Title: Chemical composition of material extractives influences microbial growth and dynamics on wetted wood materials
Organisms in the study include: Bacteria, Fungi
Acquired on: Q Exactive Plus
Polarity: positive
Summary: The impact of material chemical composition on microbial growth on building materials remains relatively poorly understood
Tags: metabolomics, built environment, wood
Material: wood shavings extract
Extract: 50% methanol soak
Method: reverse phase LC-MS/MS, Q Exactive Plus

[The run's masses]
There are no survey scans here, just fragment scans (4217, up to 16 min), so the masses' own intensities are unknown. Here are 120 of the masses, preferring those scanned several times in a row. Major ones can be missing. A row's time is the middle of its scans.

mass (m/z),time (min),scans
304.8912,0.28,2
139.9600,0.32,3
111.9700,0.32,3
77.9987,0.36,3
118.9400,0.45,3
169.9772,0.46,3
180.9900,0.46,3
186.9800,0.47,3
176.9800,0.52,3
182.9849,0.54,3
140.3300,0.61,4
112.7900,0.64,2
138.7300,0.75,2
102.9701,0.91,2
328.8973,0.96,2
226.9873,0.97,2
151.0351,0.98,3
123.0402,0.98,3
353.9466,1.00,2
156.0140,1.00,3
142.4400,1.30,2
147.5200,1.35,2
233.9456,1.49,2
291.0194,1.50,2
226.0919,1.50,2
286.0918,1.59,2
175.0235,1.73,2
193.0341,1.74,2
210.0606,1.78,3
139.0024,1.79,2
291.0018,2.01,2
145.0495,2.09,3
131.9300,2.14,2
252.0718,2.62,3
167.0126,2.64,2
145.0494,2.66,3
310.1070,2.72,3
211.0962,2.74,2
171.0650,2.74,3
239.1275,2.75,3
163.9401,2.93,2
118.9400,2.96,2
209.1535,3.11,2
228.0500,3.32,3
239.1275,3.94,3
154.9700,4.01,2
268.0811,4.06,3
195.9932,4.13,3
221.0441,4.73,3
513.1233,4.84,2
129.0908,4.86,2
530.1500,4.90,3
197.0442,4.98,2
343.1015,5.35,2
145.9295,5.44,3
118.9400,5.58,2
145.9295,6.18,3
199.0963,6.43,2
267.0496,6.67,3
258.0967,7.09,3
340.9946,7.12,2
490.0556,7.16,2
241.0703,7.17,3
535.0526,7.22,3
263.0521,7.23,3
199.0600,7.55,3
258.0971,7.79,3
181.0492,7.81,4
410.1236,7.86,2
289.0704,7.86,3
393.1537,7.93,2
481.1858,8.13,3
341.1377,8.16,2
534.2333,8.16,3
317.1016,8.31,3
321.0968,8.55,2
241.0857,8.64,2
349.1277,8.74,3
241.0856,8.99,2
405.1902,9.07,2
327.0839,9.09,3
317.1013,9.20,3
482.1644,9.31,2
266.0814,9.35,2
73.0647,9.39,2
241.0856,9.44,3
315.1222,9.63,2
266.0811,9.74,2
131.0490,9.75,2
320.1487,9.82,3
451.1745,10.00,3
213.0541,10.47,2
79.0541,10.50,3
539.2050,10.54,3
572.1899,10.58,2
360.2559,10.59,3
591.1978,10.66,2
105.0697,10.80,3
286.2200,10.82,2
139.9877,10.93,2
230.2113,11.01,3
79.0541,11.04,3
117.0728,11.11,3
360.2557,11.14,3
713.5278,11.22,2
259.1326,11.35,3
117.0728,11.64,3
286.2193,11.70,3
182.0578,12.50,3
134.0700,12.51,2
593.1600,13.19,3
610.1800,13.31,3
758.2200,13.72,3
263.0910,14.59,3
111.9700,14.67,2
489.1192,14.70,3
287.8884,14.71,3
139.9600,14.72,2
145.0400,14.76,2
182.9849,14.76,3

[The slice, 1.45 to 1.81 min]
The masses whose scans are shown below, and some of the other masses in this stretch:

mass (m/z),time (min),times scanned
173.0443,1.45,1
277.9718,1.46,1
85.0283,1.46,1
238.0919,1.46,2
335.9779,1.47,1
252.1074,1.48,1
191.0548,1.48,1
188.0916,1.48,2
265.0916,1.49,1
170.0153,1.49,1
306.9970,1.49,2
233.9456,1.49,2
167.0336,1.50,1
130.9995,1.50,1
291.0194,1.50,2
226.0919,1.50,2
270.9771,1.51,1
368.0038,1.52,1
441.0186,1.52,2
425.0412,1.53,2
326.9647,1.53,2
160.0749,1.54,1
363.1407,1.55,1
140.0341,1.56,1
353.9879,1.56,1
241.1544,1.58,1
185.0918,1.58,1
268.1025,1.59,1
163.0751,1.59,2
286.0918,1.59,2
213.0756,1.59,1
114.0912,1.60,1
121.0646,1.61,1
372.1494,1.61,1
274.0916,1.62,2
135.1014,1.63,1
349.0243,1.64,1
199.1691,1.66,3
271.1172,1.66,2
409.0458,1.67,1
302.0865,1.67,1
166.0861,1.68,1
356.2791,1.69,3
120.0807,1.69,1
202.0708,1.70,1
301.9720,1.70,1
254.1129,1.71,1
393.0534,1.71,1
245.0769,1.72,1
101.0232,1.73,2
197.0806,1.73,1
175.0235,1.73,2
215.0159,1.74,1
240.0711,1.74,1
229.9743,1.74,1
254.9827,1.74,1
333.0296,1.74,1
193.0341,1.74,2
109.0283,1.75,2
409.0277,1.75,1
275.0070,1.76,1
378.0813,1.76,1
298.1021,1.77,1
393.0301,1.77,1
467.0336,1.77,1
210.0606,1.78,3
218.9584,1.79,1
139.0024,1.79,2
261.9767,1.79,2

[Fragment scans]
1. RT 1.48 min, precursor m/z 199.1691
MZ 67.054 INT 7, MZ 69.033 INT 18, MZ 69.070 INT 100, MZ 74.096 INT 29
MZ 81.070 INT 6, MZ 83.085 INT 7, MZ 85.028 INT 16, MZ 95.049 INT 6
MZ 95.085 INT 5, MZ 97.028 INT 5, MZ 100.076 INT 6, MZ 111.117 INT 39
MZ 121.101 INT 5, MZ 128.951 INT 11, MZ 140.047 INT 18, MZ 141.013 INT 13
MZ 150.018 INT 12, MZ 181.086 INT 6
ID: Likely formula C12H22O2 ([M+H]+, ion C12H23O2+).

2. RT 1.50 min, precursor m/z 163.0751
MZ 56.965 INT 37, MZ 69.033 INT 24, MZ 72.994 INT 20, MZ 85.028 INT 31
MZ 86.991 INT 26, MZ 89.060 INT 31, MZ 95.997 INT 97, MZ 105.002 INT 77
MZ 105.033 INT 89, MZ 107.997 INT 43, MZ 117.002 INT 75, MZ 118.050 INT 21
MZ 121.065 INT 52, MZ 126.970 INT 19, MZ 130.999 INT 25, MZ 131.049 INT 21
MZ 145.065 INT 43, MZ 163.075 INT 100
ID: Assigned product ions: 145.065 C10H9O+, 121.065 C8H9O+, 105.033 C7H5O+, 85.028 C4H5O2+. Tentative composition C10H11O2+. Much of the strong signal is not assigned to this ion.

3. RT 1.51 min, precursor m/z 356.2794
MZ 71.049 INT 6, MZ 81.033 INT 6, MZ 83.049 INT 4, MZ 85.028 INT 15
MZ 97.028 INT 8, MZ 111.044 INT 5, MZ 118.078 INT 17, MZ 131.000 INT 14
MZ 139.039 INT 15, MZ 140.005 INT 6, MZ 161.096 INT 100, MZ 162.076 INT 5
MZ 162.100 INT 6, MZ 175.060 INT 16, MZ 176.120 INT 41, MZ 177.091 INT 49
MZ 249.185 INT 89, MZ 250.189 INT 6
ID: Assigned product ions: 177.091 C11H13O2+, 161.096 C11H13O+, 85.028 C4H5O2+. [M+NH4]+ of C20H34O4; best candidate, uncertain: 1,4-bis(2-tert-butylperoxypropan-2-yl)benzene, CC(C)(C)OOC(C)(C)c1ccc(C(C)(C)OOC(C)(C)C)cc1.
Structure candidates for C20H34O4 [M+NH4]+, most likely first: 1,4-bis(2-tert-butylperoxypropan-2-yl)benzene, CC(C)(C)OOC(C)(C)c1ccc(C(C)(C)OOC(C)(C)C)cc1: 0.54; something else: 0.46

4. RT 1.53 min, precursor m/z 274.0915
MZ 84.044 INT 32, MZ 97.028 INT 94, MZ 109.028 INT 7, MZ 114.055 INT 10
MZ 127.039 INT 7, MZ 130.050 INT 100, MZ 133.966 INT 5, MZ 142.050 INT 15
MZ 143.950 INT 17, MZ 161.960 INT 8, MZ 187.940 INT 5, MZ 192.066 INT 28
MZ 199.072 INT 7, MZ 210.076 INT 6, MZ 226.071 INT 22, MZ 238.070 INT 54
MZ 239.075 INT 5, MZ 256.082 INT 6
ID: Ion formula C11H16NO7+; adduct and structure open. Class: Carboxylic acids and derivatives.
Structure candidates for C11H17NO8 [M+H-H2O]+, most likely first: N-Fructosyl pyroglutamate, O=C(O)C1CCC(=O)N1CC1(O)OC(CO)C(O)C1O: 0.12; O=C(O)C1CCC(=O)N1CC1(O)OCC(O)C(O)C1O: 0.07; O=C(CN1C(=O)CCC1C(=O)O)C(O)C(O)C(O)CO: 0.04; something else: 0.77

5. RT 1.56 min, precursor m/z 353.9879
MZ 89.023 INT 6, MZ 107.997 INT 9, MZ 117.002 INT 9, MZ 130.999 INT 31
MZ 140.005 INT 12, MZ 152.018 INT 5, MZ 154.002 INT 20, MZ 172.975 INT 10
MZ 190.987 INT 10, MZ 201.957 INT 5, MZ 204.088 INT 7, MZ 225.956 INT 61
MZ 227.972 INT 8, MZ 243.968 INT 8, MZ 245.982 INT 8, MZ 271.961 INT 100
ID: Likely inorganic or metal-containing ion.

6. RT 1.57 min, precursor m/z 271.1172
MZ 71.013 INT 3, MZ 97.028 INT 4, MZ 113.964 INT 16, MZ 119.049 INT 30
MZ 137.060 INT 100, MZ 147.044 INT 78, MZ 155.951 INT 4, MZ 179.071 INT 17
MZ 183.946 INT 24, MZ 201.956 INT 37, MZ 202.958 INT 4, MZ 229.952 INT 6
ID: Likely formula C13H18O6 ([M+H]+, ion C13H19O6+).

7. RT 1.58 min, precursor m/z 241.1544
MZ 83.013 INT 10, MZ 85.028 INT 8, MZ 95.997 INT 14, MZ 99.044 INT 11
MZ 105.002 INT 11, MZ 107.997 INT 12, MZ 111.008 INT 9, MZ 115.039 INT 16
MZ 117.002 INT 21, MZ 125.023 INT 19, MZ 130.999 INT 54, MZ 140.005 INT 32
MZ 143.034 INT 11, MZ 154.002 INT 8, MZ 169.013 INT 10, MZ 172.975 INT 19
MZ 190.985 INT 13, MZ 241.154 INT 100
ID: Tentative composition C12H21N2O3+. A better scan would help confirm this. Much of the strong signal is not assigned to this ion.

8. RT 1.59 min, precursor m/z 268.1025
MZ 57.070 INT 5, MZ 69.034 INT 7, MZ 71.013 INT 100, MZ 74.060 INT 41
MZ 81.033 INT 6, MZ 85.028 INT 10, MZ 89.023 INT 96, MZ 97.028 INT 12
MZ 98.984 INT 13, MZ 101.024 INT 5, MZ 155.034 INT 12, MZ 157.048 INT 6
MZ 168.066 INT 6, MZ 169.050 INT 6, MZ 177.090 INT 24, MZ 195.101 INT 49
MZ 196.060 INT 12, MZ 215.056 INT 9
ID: Tentative composition C9H18NO8+.

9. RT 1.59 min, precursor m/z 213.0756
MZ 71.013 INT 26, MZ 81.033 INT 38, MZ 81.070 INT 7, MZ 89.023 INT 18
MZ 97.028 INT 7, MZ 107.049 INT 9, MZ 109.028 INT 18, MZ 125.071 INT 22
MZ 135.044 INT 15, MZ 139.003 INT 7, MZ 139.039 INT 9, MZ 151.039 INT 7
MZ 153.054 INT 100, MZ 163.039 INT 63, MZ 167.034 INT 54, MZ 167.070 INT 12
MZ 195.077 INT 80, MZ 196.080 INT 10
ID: Likely formula C10H12O5 ([M+H]+, ion C10H13O5+).

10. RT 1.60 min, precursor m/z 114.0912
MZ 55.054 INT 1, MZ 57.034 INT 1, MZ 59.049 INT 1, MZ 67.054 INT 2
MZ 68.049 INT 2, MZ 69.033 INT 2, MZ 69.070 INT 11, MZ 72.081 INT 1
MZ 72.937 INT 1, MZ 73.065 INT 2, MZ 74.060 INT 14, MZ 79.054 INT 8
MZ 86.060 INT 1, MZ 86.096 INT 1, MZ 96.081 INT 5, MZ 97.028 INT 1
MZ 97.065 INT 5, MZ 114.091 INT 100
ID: Likely formula C6H11NO ([M+H]+, ion C6H12NO+).
Structure candidates for C6H11NO [M+H]+, most likely first: Caprolactam, OC1=NCCCCC1: 0.16; oxepan-2-imine, N=C1CCCCCO1: 0.05; something else: 0.79

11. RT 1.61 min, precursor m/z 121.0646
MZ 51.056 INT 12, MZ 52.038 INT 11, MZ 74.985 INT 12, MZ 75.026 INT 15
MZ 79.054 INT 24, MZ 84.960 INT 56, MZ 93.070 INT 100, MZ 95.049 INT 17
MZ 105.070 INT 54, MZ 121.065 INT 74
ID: Fragments: 93.070 C7H9+, 79.054 C6H7+. Ion formula C8H9O+; adduct and structure open.

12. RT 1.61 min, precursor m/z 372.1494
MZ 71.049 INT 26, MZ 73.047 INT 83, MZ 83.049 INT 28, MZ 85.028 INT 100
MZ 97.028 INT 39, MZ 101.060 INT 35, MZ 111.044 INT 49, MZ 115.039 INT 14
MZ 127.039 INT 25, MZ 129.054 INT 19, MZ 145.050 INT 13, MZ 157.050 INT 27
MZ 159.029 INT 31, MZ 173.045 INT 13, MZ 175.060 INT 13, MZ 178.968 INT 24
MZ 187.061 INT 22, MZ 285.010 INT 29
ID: Peaks explained: 111.044 C6H7O2+, 85.028 C4H5O2+. Tentative composition C13H26NO11+.

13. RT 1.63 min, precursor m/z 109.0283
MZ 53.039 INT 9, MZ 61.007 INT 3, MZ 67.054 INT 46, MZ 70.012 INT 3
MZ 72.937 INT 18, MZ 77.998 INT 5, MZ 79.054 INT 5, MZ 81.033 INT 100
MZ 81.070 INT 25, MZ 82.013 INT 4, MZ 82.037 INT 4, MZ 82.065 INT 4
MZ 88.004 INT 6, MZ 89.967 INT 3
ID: Ion formula C6H5O2+; adduct and structure open.
Structure candidates, most likely first: 5-Hydroxymethyl-2-furancarboxaldehyde, O=Cc1ccc(CO)o1 as [M+H-H2O]+: 0.21; 1,4-benzoquinone, O=C1C=CC(=O)C=C1 as [M+H]+: 0.04; something else: 0.75

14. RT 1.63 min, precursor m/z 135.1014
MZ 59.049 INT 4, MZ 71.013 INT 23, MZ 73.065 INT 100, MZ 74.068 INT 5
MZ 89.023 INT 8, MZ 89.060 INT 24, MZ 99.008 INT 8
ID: Likely 2-(2-Ethoxyethoxy)ethanol, CCOCCOCCO (C6H14O3, [M+H]+).
Structure candidates for C6H14O3 [M+H]+, most likely first: 2-(2-Ethoxyethoxy)ethanol, CCOCCOCCO: 0.79; something else: 0.21

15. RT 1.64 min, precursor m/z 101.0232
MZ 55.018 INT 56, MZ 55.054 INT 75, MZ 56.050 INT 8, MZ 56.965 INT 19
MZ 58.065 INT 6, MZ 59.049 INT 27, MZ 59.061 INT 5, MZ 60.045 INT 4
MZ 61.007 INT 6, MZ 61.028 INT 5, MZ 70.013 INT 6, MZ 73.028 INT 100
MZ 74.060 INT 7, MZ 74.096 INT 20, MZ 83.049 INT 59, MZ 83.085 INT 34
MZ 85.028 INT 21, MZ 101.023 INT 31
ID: Fragment formulas: 73.028 C3H5O2+, 55.018 C3H3O+. Likely formula C4H4O3 ([M+H]+, ion C4H5O3+).

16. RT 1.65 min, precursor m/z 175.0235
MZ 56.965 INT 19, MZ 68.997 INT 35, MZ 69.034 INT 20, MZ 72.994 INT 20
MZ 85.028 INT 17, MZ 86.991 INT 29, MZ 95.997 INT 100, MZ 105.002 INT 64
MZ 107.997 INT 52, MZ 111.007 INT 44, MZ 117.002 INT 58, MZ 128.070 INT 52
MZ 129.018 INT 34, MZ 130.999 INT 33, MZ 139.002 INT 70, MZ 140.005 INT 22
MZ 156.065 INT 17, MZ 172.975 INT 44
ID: Tentative composition C6H7O6+. Much of the strong signal is not assigned to this ion.

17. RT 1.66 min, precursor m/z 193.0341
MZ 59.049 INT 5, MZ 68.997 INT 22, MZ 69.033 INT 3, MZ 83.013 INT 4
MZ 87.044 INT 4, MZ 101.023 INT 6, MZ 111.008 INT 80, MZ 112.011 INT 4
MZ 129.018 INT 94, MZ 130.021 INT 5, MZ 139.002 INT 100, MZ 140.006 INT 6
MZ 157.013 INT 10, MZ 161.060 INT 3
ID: Fragment formulas: 157.013 C6H5O5+, 129.018 C5H5O4+, 111.008 C5H3O3+, 101.023 C4H5O3+, 68.997 C3HO2+, 59.049 C3H7O+. Tentatively Citric acid, O=C(O)CC(O)(CC(=O)O)C(=O)O or a related isomer (C6H8O7, [M+H]+). Class: Carboxylic acids and derivatives.
Structure candidates for C6H8O7 [M+H]+, most likely first: Citric acid, O=C(O)CC(O)(CC(=O)O)C(=O)O: 0.39; 2-(dioxiran-3-ylmethyl)-2-hydroxybutanedioic acid, O=C(O)CC(O)(CC1OO1)C(=O)O: 0.08; 2-[(3R)-3,5,5-trihydroxy-2-oxooxolan-3-yl]acetic acid, O=C(O)CC1(O)CC(O)(O)OC1=O: 0.05; 2-(1-hydroperoxyethenyl)-2-hydroxybutanedioic acid, C=C(OO)C(O)(CC(=O)O)C(=O)O: 0.04; something else: 0.44

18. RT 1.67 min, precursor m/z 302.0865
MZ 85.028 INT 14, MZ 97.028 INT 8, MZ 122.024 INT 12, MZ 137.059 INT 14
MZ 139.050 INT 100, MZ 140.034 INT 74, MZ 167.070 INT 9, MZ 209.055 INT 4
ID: Likely formula C12H15NO8 ([M+H]+, ion C12H16NO8+). A better scan would help confirm this.
Structure candidates for C12H15NO8 [M+H]+, most likely first: O=C(O)c1cn(C2OC(CO)C(O)C(O)C2O)ccc1=O (in silico): 0.08; O=C(O)c1cnccc1OC1OC(CO)C(O)C(O)C1O: 0.05; something else: 0.87

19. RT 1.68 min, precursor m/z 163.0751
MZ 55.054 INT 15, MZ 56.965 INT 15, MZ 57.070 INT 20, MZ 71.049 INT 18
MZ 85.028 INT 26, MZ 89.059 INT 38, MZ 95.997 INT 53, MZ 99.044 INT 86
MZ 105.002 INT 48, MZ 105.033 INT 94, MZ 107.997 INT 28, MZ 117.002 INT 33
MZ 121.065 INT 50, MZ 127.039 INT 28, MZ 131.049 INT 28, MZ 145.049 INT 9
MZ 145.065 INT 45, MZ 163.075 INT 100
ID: Likely formula C10H10O2 ([M+H]+, ion C10H11O2+).
Structure candidates for C10H10O2 [M+H]+, most likely first: Benzoylacetone, CC(=O)CC(=O)c1ccccc1: 0.50; p-hydroxyphenylbut-3-ene-2-one, CC(=O)C=Cc1ccc(O)cc1: 0.04; something else: 0.46

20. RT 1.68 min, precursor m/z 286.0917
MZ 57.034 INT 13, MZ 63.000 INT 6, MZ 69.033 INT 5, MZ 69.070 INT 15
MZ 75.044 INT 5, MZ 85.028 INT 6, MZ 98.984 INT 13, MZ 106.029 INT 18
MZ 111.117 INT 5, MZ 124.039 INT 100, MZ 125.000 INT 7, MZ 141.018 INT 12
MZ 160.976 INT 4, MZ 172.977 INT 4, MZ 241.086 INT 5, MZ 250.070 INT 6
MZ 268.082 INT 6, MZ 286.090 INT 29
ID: Likely formula C12H15NO7 ([M+H]+, ion C12H16NO7+).
Structure candidates, most likely first: Buchananine, O=C(OCC1OC(O)C(O)C(O)C1O)c1cccnc1 as [M+H]+: 0.20; N-Glucosylnicotinate, O=C(O)c1ccc[n+](C2OC(CO)C(O)C(O)C2O)c1 as [M]+: 0.04; something else: 0.76

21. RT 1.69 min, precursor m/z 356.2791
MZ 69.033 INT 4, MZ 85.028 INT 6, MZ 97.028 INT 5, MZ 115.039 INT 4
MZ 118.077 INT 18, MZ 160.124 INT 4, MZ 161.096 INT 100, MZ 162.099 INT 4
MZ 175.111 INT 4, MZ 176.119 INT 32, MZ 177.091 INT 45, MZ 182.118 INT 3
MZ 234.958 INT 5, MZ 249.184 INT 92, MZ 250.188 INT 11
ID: Fragments: 177.091 C11H13O2+, 161.096 C11H13O+, 85.028 C4H5O2+. [M+NH4]+ of C20H34O4; best candidate, uncertain: 1,4-bis(2-tert-butylperoxypropan-2-yl)benzene, CC(C)(C)OOC(C)(C)c1ccc(C(C)(C)OOC(C)(C)C)cc1.
Structure candidates for C20H34O4 [M+NH4]+, most likely first: 1,4-bis(2-tert-butylperoxypropan-2-yl)benzene, CC(C)(C)OOC(C)(C)c1ccc(C(C)(C)OOC(C)(C)C)cc1: 0.57; something else: 0.43

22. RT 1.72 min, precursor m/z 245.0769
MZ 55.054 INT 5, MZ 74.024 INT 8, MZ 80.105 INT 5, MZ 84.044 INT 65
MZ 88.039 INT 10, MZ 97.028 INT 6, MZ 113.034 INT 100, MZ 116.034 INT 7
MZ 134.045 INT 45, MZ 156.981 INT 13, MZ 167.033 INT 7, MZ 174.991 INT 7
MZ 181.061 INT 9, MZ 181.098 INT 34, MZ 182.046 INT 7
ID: Peaks explained: 134.045 C4H8NO4+, 113.034 C4H5N2O2+, 84.044 C4H6NO+. Tentative composition C9H13N2O6+.

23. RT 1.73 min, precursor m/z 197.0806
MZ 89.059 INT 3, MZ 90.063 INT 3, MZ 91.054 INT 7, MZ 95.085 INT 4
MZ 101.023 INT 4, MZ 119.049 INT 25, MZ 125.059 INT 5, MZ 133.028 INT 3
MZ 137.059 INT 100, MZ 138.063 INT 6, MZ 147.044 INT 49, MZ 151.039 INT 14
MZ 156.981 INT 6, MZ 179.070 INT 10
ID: Tentatively 4Hydroxy3MEthoxyPhenylPropionic acid, COc1cc(CCC(=O)O)ccc1O or a related isomer (C10H12O4, [M+H]+).
Structure candidates for C10H12O4 [M+H]+, most likely first: 4Hydroxy3MEthoxyPhenylPropionic acid, COc1cc(CCC(=O)O)ccc1O: 0.12; COc1cc(CC(=O)CO)ccc1O: 0.09; 1-(4-hydroxy-3-methoxyphenyl)-2-methoxyethanone, COCC(=O)c1ccc(O)c(OC)c1: 0.08; something else: 0.71

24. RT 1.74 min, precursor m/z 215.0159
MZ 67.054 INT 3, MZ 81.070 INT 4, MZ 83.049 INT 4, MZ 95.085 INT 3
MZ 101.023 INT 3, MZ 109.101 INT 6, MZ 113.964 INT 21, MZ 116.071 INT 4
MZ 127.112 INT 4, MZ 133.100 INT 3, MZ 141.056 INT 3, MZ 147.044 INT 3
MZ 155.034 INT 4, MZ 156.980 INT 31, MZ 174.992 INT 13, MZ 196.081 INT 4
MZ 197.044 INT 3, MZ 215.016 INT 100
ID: Elutes with scan 17, and the two masses fit one molecule, C6H8O7, as [M+H]+ there and [M+Na]+ here. That would make the ion C6H8NaO7+.

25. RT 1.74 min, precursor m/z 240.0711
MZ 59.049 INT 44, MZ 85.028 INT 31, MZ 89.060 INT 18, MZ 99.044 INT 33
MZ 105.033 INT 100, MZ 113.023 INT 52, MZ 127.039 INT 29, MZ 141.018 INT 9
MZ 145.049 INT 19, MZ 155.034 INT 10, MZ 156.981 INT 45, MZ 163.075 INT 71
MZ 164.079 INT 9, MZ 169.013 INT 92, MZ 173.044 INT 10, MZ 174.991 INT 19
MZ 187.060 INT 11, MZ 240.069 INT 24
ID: Fragments: 169.013 C7H5O5+, 127.039 C6H7O3+, 113.023 C5H5O3+, 99.044 C5H7O2+, 85.028 C4H5O2+, 59.049 C3H7O+. Likely formula C7H10O8 ([M+NH4]+, ion C7H14NO8+).

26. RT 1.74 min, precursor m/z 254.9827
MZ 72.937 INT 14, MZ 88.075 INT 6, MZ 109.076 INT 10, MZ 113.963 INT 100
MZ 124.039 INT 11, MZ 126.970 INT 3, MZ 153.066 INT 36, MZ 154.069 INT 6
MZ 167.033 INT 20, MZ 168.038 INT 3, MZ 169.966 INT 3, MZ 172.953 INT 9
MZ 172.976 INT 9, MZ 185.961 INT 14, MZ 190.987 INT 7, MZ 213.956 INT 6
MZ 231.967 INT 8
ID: Likely inorganic or metal-containing ion. A better scan would help confirm this.

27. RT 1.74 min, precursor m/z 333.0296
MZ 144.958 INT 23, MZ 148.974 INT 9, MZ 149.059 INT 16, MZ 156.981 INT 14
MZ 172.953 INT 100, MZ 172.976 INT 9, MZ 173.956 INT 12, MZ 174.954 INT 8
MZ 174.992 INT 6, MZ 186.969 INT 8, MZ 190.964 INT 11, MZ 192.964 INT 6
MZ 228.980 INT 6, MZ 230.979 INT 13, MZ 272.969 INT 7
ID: Likely inorganic or metal-containing ion.

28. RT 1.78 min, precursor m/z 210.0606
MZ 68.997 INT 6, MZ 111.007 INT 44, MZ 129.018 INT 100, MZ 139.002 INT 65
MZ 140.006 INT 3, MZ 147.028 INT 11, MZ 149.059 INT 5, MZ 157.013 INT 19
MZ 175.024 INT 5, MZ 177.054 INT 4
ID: Appears at about the same time as scan 17, and the two masses fit one molecule, C6H8O7, as [M+H]+ there and [M+NH4]+ here. Assigned product ions: 157.013 C6H5O5+, 129.018 C5H5O4+, 111.007 C5H3O3+. Likely Citric acid, O=C(O)CC(O)(CC(=O)O)C(=O)O (C6H8O7, [M+NH4]+). Class: Carboxylic acids and derivatives.
Structure candidates for C6H8O7 [M+NH4]+, most likely first: Citric acid, O=C(O)CC(O)(CC(=O)O)C(=O)O: 0.83; something else: 0.17

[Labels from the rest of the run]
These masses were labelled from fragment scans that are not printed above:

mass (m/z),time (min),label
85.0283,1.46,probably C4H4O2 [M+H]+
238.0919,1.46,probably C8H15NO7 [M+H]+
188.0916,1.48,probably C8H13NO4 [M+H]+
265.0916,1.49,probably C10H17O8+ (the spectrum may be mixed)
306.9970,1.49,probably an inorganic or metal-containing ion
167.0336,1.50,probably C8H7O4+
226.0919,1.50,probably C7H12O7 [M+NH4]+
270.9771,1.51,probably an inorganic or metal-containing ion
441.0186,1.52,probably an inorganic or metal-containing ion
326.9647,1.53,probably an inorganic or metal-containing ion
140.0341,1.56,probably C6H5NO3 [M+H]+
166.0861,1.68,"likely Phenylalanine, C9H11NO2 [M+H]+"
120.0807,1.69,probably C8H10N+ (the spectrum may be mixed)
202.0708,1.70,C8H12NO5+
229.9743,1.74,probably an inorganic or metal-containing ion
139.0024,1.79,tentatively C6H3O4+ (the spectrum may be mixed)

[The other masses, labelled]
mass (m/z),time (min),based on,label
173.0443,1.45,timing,probably [M+H-2H2O]+ of the molecule that gives 226.0919 (C7H12O7)
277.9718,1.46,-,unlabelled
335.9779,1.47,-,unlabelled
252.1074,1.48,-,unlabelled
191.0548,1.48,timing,probably [M+H-H2O]+ of the molecule that gives 226.0919 (C7H12O7)
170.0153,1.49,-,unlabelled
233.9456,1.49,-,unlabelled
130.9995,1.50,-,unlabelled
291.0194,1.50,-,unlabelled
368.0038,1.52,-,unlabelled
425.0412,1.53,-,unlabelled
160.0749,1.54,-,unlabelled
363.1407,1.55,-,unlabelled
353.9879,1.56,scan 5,probably an inorganic or metal-containing ion
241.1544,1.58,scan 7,tentatively C12H21N2O3+ (the spectrum may be mixed)
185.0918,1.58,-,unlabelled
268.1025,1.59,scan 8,tentatively C9H18NO8+
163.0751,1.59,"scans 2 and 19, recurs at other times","probably C10H10O2 [M+H]+ (perhaps background, or a peak's tail)"
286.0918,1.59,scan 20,probably C12H15NO7 [M+H]+
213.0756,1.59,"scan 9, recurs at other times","probably C10H12O5 [M+H]+ (perhaps background, or a peak's tail)"
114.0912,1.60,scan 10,probably C6H11NO [M+H]+
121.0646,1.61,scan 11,probably C8H9O+
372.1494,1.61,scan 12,tentatively C13H26NO11+
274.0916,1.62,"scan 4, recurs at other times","C11H16NO7+ (perhaps background, or a peak's tail)"
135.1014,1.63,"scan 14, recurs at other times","likely 2-(2-Ethoxyethoxy)ethanol, C6H14O3 [M+H]+, usually a lab contaminant (perhaps background, or a peak's tail)"
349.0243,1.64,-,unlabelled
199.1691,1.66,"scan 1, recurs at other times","probably C12H22O2 [M+H]+ (perhaps background, or a peak's tail)"
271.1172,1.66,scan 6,probably C13H18O6 [M+H]+
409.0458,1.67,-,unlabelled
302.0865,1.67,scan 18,probably C12H15NO8 [M+H]+
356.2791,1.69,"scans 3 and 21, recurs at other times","tentatively 1,4-bis(2-tert-butylperoxypropan-2-yl)benzene, C20H34O4 [M+NH4]+, usually a lab contaminant (perhaps background, or a peak's tail)"
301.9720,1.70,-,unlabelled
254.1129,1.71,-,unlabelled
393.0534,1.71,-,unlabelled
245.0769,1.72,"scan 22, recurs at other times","tentatively C9H13N2O6+ (perhaps background, or a peak's tail)"
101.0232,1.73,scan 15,probably C4H4O3 [M+H]+
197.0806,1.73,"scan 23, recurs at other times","tentatively 4Hydroxy3MEthoxyPhenylPropionic acid or an isomer, C10H12O4 [M+H]+ (perhaps background, or a peak's tail)"
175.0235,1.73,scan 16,tentatively C6H7O6+ (the spectrum may be mixed)
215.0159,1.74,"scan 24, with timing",probably [M+Na]+ of the molecule that gives 210.0606 (likely Citric acid)
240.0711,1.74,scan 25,probably C7H10O8 [M+NH4]+
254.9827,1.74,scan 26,probably an inorganic or metal-containing ion
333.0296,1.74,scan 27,probably an inorganic or metal-containing ion
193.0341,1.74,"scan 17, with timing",probably [M+H]+ of the molecule that gives 210.0606 (likely Citric acid)
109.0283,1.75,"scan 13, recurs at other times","C6H5O2+ (perhaps background, or a peak's tail)"
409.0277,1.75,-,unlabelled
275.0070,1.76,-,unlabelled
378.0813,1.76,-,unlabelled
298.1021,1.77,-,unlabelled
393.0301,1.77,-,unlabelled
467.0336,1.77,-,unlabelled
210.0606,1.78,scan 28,"likely Citric acid, C6H8O7 [M+NH4]+"
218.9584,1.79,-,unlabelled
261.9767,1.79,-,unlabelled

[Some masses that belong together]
- At 1.50 min, 3 masses probably come from one molecule, C7H12O7: 226.0919 [M+NH4]+, 191.0548 [M+H-H2O]+ and 173.0443 [M+H-2H2O]+.
- At 1.78 min, 3 masses probably come from one molecule, likely Citric acid (C6H8O7): 210.0606 [M+NH4]+, 193.0341 [M+H]+ and 215.0159 [M+Na]+.